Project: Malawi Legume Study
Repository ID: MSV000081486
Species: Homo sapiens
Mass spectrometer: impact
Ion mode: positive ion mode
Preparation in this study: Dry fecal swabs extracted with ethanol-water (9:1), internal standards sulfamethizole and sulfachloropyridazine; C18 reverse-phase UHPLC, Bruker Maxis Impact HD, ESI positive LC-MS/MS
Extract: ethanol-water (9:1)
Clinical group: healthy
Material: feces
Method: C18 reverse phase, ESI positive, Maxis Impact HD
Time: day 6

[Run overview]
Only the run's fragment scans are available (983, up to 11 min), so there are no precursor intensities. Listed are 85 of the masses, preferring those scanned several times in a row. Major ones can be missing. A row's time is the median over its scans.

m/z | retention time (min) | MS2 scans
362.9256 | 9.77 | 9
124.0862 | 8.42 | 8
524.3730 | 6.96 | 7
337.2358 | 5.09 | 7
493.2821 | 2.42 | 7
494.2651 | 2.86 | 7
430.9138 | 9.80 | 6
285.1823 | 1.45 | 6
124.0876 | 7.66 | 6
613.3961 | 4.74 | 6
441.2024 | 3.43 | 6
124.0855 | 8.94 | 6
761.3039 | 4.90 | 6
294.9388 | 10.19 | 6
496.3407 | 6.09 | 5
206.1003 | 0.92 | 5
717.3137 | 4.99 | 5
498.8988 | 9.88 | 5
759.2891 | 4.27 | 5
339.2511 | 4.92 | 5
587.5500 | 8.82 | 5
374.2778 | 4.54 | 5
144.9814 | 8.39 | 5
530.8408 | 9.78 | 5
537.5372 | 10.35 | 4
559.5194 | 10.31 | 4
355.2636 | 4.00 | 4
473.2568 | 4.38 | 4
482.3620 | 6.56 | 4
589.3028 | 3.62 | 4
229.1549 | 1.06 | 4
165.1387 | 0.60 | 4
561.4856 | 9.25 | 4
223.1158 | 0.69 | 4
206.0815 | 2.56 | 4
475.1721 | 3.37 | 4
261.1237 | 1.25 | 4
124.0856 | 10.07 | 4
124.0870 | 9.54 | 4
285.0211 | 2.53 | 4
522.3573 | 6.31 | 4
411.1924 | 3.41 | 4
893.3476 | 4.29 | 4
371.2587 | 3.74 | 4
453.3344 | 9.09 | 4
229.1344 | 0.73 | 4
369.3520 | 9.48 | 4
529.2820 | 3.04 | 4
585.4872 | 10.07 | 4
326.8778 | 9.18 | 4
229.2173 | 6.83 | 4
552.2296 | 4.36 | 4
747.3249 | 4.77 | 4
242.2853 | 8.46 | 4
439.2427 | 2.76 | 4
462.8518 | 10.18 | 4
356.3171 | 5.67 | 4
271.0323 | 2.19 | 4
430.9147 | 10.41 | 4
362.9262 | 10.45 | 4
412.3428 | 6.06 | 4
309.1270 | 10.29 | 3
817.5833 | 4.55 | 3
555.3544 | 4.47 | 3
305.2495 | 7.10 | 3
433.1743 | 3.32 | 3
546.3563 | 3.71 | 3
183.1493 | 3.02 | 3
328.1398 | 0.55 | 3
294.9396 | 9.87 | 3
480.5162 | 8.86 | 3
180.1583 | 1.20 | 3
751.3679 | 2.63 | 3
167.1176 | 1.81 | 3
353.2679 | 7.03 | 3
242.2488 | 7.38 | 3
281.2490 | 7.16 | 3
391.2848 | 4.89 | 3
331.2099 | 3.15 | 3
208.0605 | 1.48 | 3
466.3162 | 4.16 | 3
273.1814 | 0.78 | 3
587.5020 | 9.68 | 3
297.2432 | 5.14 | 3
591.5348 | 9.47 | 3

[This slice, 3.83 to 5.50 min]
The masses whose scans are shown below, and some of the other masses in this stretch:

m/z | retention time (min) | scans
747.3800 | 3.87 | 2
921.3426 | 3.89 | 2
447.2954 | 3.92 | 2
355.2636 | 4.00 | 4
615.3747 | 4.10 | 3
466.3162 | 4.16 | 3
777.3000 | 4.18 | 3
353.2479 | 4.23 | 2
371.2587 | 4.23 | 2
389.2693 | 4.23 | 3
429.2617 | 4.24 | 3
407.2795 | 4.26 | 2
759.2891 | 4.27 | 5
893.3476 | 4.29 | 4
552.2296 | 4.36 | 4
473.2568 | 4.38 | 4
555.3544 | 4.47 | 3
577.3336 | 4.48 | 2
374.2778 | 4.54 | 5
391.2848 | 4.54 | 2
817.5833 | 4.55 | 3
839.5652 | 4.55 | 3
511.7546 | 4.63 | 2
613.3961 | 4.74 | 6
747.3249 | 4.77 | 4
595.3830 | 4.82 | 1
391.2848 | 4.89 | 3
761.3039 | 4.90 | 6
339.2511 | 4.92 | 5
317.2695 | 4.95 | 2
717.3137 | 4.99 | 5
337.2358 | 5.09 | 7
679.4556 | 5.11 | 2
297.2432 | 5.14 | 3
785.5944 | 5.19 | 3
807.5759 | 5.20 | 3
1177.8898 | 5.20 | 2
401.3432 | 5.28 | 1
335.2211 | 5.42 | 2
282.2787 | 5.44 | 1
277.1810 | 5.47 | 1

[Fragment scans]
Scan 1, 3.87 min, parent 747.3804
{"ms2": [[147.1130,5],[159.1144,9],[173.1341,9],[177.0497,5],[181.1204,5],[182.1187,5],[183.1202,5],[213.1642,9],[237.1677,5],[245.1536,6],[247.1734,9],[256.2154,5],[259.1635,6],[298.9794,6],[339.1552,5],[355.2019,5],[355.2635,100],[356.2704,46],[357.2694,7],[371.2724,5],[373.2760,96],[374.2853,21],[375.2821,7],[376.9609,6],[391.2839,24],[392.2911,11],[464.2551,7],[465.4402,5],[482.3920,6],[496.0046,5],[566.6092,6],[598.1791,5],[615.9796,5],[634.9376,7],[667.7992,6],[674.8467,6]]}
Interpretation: Ion C36H59O16+, likely [M+H]+ of C36H58O16; structure open.
Assigned peaks:
- 213.1642 C16H21+
- 245.1536 C16H21O2+
- 355.2635 C24H35O2+
- 371.2724 C28H35+
- 373.2760 C24H37O3+
- 391.2839 C24H39O4+

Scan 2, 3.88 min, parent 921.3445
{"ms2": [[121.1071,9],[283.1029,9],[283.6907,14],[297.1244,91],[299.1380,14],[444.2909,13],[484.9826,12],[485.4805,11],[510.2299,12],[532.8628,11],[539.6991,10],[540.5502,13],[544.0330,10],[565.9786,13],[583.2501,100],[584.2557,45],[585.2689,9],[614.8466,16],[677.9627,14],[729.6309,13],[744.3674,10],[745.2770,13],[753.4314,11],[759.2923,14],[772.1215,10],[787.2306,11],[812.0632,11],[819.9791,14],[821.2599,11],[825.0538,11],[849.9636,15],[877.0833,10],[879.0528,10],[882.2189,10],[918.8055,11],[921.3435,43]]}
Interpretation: Ion formula probably C42H58NaO21+. A better scan would help confirm this.
Assigned peaks:
- 283.1029 C10H19O9+
- 297.1244 C20H18NaO+
- 921.3435 precursor

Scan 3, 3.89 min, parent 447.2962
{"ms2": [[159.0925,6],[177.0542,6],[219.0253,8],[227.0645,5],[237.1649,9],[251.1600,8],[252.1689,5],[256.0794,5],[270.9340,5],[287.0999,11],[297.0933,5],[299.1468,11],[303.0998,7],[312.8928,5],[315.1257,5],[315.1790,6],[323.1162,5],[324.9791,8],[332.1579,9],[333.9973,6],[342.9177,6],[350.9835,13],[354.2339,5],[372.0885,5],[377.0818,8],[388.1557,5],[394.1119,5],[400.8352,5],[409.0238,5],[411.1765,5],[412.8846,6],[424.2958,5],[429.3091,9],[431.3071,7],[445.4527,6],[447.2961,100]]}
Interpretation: Ion formula probably C21H44NaO8+. This ion alone may not settle the call.

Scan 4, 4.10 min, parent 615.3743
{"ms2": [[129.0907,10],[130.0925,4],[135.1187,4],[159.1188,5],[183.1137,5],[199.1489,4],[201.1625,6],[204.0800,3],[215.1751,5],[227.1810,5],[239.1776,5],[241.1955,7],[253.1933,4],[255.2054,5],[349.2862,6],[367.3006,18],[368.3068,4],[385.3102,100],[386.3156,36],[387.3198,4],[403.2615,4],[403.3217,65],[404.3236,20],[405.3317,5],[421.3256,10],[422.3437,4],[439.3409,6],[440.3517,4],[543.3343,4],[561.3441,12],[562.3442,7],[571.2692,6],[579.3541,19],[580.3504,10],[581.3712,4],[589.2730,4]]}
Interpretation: Ion C32H55O11+, likely [M+H]+ of C32H54O11; structure open. Class: Steroids and steroid derivatives.
Assigned peaks:
- 129.0907 C7H13O2+
- 201.1625 C15H21+
- 227.1810 C17H23+
- 241.1955 C18H25+
- 385.3102 C26H41O2+
- 403.3217 C26H43O3+
- 439.3409 C26H47O5+ (C6H8O6 lost)
- 561.3441 C32H49O8+ (3 H2O lost)
- 579.3541 C32H51O9+ (2 H2O lost)

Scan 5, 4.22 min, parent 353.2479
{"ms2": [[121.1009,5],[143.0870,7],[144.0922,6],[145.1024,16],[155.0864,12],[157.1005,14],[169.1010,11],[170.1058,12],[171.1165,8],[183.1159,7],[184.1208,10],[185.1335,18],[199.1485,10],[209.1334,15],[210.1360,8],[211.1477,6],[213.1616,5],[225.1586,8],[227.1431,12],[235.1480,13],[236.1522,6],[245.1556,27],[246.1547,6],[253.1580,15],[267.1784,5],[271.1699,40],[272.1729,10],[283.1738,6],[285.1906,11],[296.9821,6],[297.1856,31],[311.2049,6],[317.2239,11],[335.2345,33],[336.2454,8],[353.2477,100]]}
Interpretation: Composition C24H33O2+; not identified further. Class: Steroids and steroid derivatives. May be an in-source fragment.
Assigned peaks:
- 121.1009 C9H13+
- 145.1024 C11H13+
- 155.0864 C12H11+ (C12H22O2 lost)
- 157.1005 C12H13+ (C12H20O2 lost)
- 169.1010 C13H13+ (C11H20O2 lost)
- 171.1165 C13H15+ (C11H18O2 lost)
- 183.1159 C14H15+ (C10H18O2 lost)
- 185.1335 C14H17+ (C10H16O2 lost)
- 199.1485 C15H19+ (C9H14O2 lost)
- 209.1334 C16H17+ (C8H16O2 lost)
- 211.1477 C16H19+ (C8H14O2 lost)
- 227.1431 C16H19O+ (C8H14O lost)
- 235.1480 C18H19+ (C6H14O2 lost)
- 245.1556 C16H21O2+ (C8H12 lost)
- 253.1580 C18H21O+ (C6H12O lost)
- 271.1699 C18H23O2+ (C6H10 lost)
- 297.1856 C20H25O2+ (C4H8 lost)
- 335.2345 C24H31O+ (H2O lost)
- 353.2477 precursor

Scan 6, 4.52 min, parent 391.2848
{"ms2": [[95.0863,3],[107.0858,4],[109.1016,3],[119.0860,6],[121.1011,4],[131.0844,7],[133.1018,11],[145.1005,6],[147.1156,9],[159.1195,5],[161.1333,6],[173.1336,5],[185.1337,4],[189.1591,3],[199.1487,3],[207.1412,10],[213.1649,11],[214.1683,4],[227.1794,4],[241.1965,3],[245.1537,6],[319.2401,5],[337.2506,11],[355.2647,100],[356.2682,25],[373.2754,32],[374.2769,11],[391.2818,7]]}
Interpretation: Composition C24H39O4+; not identified further. Class: Steroids and steroid derivatives.
Assigned peaks:
- 119.0860 C9H11+
- 121.1011 C9H13+
- 131.0844 C10H11+
- 133.1018 C10H13+
- 145.1005 C11H13+
- 161.1333 C12H17+
- 173.1336 C13H17+
- 213.1649 C16H21+ (C8H18O4 lost)
- 227.1794 C17H23+ (C7H16O4 lost)
- 245.1537 C16H21O2+ (C8H18O2 lost)
- 319.2401 C24H31+
- 337.2506 C24H33O+ (3 H2O lost)
- 355.2647 C24H35O2+ (2 H2O lost)
- 373.2754 C24H37O3+ (H2O lost)
- 391.2818 precursor

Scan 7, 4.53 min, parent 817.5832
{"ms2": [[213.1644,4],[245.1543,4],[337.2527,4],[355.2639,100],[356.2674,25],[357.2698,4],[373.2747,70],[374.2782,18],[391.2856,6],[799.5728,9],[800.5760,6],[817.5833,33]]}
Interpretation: Composition C48H81O10+; not identified further.
Assigned peaks:
- 213.1644 C16H21+
- 355.2639 C24H35O2+
- 373.2747 C24H37O3+
- 391.2856 C24H39O4+
- 799.5728 C48H79O9+ (H2O lost)
- 817.5833 precursor

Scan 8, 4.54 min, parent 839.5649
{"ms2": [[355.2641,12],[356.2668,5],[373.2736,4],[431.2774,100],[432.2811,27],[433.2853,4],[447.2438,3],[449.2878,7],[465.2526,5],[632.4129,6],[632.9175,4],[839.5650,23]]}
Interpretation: Composition C48H80NaO10+; not identified further. Class: Steroids and steroid derivatives.
Assigned peaks:
- 355.2641 C24H35O2+
- 839.5650 precursor

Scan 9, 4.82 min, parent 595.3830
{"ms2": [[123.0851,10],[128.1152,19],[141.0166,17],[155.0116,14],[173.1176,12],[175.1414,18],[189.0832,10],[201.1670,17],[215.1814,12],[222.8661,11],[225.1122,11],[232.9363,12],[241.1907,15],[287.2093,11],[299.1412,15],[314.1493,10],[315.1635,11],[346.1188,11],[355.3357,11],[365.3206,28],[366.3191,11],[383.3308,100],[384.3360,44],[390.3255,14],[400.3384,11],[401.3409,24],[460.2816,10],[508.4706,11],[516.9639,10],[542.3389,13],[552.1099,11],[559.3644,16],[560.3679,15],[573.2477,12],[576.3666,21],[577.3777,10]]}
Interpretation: Composition C33H55O9+; not identified further. Class: Steroids and steroid derivatives.
Assigned peaks:
- 173.1176 C9H17O3+
- 225.1122 C12H17O4+
- 299.1412 C22H19O+
- 315.1635 C12H27O9+
- 355.3357 C26H43+
- 365.3206 C27H41+
- 383.3308 C27H43O+
- 401.3409 C27H45O2+ (C6H10O7 lost)
- 559.3644 C33H51O7+ (2 H2O lost)
- 577.3777 C33H53O8+ (H2O lost)

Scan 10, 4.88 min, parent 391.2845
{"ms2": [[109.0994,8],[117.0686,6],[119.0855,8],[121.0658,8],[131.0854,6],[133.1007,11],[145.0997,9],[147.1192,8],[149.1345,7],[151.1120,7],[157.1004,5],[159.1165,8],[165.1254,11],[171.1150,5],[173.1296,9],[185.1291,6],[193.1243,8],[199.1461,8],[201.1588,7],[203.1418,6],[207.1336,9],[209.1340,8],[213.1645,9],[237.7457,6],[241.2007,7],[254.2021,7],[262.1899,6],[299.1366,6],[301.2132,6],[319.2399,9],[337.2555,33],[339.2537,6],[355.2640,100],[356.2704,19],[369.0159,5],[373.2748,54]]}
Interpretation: Composition C24H39O4+; not identified further. Class: Steroids and steroid derivatives.
Assigned peaks:
- 119.0855 C9H11+
- 121.0658 C8H9O+
- 131.0854 C10H11+
- 133.1007 C10H13+
- 151.1120 C10H15O+
- 157.1004 C12H13+
- 159.1165 C12H15+
- 203.1418 C14H19O+ (C10H20O3 lost)
- 209.1340 C16H17+
- 213.1645 C16H21+ (C8H18O4 lost)
- 319.2399 C24H31+
- 337.2555 C24H33O+ (3 H2O lost)
- 339.2537 C20H35O4+ (C4H4 lost)
- 355.2640 C24H35O2+ (2 H2O lost)
- 373.2748 C24H37O3+ (H2O lost)

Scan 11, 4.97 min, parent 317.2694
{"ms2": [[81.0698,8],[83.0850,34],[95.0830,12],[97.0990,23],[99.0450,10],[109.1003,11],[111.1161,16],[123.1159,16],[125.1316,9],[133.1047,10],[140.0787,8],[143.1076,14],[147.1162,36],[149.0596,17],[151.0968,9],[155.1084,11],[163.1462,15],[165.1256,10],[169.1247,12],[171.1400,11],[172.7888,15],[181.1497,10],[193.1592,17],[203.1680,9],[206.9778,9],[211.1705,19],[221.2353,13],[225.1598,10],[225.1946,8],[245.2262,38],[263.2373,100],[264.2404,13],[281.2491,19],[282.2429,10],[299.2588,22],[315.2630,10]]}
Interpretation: Composition C18H37O4+; not identified further. Class: Fatty Acyls.
Assigned peaks:
- 81.0698 C6H9+
- 83.0850 C6H11+
- 99.0450 C5H7O2+
- 109.1003 C8H13+
- 111.1161 C8H15+
- 123.1159 C9H15+
- 125.1316 C9H17+ (C9H20O4 lost)
- 143.1076 C8H15O2+ (C10H22O2 lost)
- 147.1162 C11H15+
- 151.0968 C6H15O4+ (C12H22 lost)
- 245.2262 C18H29+
- 263.2373 C18H31O+ (3 H2O lost)
- 281.2491 C18H33O2+ (2 H2O lost)
- 299.2588 C18H35O3+ (H2O lost)
Structure candidates for C18H36O4 [M+H]+, most likely first:
- 9,10-Dihydroxystearic acid, CCCCCCCCC(O)C(O)CCCCCCCC(=O)O 0.26
- 12,16-dihydroxyoctadecanoic acid, CCC(O)CCCC(O)CCCCCCCCCCC(=O)O 0.04
- 9,12-dihydroxy stearic acid, CCCCCCC(O)CCC(O)CCCCCCCC(=O)O 0.04
- 12,13-dihydroxy stearic acid, CCCCCC(O)C(O)CCCCCCCCCCC(=O)O 0.04
- 10,11-dihydroxy stearic acid, CCCCCCCC(O)C(O)CCCCCCCCC(=O)O 0.04
- not listed 0.58

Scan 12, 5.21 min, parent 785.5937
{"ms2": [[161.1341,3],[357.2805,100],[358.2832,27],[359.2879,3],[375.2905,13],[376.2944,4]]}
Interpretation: Composition C48H81O8+; not identified further.
Assigned peaks:
- 357.2805 C24H37O2+
- 375.2905 C24H39O3+

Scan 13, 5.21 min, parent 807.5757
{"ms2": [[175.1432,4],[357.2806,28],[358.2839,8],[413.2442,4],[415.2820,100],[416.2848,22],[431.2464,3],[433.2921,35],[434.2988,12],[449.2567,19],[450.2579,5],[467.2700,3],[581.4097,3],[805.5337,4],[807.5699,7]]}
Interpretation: Composition C48H80NaO8+; not identified further.
Assigned peaks:
- 357.2806 C24H37O2+
- 449.2567 C25H37O7+
- 807.5699 precursor

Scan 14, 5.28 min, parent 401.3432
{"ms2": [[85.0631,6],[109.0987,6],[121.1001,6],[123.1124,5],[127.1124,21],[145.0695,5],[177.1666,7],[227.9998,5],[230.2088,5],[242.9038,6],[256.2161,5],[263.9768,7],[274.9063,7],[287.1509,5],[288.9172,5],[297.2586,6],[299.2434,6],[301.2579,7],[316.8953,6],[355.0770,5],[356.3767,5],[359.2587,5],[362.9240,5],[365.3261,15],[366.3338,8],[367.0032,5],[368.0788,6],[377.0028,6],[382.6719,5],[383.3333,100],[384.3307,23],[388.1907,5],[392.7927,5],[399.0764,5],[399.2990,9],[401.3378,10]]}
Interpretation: Ion C27H45O2+, likely [M+H]+ of C27H44O2; structure open. Class: Steroids and steroid derivatives.
Assigned peaks:
- 121.1001 C9H13+
- 127.1124 C8H15O+
- 297.2586 C22H33+ (C5H12O2 lost)
- 383.3333 C27H43O+ (H2O lost)
- 401.3378 precursor
Structure candidates for C27H44O2 [M+H]+, most likely first:
- alfacalcidol, C=C1C(=CC=C2CCCC3(C)C2CCC3C(C)CCCC(C)C)CC(O)CC1O 0.33
- 25-epoxycholesterol, CC(CCC1OC1(C)C)C1CCC2C3CC=C4CC(O)CCC4(C)C3CCC12C 0.10
- cholesta-5,7-dien-3beta,25-diol, CC(CCCC(C)(C)O)C1CCC2C3=CC=C4CC(O)CCC4(C)C3CCC21C 0.08
- cholesta-5,7-dien-3beta,24S-diol, CC(C)C(O)CCC(C)C1CCC2C3=CC=C4CC(O)CCC4(C)C3CCC21C 0.05
- not listed 0.44

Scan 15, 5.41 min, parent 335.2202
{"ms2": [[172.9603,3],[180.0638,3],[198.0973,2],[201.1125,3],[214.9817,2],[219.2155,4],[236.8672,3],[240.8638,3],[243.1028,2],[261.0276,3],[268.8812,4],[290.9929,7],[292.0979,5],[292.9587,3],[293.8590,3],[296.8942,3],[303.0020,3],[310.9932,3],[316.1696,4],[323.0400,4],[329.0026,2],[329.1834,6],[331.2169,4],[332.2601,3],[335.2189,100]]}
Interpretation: Ion formula probably C18H32NaO4+. This ion alone may not settle the call.

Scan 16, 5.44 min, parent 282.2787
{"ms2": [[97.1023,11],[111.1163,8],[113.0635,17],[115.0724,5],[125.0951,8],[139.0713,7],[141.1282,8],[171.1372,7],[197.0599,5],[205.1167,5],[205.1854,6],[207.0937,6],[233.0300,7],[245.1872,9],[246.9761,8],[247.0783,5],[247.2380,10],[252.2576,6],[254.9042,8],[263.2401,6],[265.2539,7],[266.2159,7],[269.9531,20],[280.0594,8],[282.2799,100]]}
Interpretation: Ion formula probably C18H36NO+.

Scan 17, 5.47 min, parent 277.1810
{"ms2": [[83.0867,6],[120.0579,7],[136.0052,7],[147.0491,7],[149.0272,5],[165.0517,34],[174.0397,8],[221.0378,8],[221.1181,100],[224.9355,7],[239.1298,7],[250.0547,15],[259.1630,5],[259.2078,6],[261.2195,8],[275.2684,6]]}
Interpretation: Ion formula probably C17H25O3+.
Assigned peaks:
- 83.0867 C6H11+ (C11H14O3 lost)
- 221.1181 C13H17O3+ (C4H8 lost)

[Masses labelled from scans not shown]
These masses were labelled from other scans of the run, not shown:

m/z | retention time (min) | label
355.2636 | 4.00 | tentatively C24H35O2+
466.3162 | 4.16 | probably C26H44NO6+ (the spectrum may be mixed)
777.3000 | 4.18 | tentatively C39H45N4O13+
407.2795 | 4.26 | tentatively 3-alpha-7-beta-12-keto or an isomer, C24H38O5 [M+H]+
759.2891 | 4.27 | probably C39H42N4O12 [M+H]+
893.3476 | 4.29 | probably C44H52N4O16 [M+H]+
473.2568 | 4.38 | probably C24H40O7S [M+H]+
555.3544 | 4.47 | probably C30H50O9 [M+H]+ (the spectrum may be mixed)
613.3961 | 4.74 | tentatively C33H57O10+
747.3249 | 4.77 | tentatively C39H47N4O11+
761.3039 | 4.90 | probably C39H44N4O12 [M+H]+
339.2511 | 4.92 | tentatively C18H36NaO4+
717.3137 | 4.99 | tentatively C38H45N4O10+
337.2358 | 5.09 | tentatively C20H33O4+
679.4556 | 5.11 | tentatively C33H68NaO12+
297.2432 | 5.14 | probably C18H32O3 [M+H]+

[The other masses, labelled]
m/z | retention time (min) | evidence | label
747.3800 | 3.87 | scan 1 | probably C36H58O16 [M+H]+
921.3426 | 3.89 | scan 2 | tentatively C42H58NaO21+
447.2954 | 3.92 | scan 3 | tentatively C21H44NaO8+
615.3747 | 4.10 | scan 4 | probably C32H54O11 [M+H]+
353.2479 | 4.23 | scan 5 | C24H33O2+
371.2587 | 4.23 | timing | probably [M+H-2H2O]+ of the molecule that gives 407.2795 (tentatively 3-alpha-7-beta-12-keto or an isomer)
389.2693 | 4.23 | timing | probably [M+H-H2O]+ of the molecule that gives 407.2795 (tentatively 3-alpha-7-beta-12-keto or an isomer)
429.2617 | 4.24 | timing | probably [M+Na]+ of the molecule that gives 407.2795 (tentatively 3-alpha-7-beta-12-keto or an isomer)
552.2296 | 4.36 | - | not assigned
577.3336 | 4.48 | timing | probably [M+Na]+ of the molecule that gives 555.3544 (C30H50O9)
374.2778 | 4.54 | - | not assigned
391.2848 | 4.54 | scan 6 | C24H39O4+
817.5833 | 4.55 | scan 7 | C48H81O10+
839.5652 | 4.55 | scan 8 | C48H80NaO10+
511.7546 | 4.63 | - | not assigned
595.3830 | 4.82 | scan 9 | C33H55O9+
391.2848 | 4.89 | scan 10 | C24H39O4+
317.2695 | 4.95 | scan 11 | C18H37O4+
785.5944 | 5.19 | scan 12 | C48H81O8+
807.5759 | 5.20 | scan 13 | C48H80NaO8+
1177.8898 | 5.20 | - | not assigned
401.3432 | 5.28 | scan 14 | probably C27H44O2 [M+H]+
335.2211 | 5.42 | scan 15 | tentatively C18H32NaO4+
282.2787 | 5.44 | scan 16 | tentatively C18H36NO+
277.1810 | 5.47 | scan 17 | tentatively C17H25O3+

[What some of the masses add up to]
- At 4.26 min, 4 masses probably come from one molecule, tentatively 3-alpha-7-beta-12-keto or an isomer (C24H38O5): 407.2795 [M+H]+, 429.2617 [M+Na]+, 389.2693 [M+H-H2O]+ and 371.2587 [M+H-2H2O]+.
- At 4.47 min, 2 masses probably come from one molecule, C30H50O9: 555.3544 [M+H]+ and 577.3336 [M+Na]+.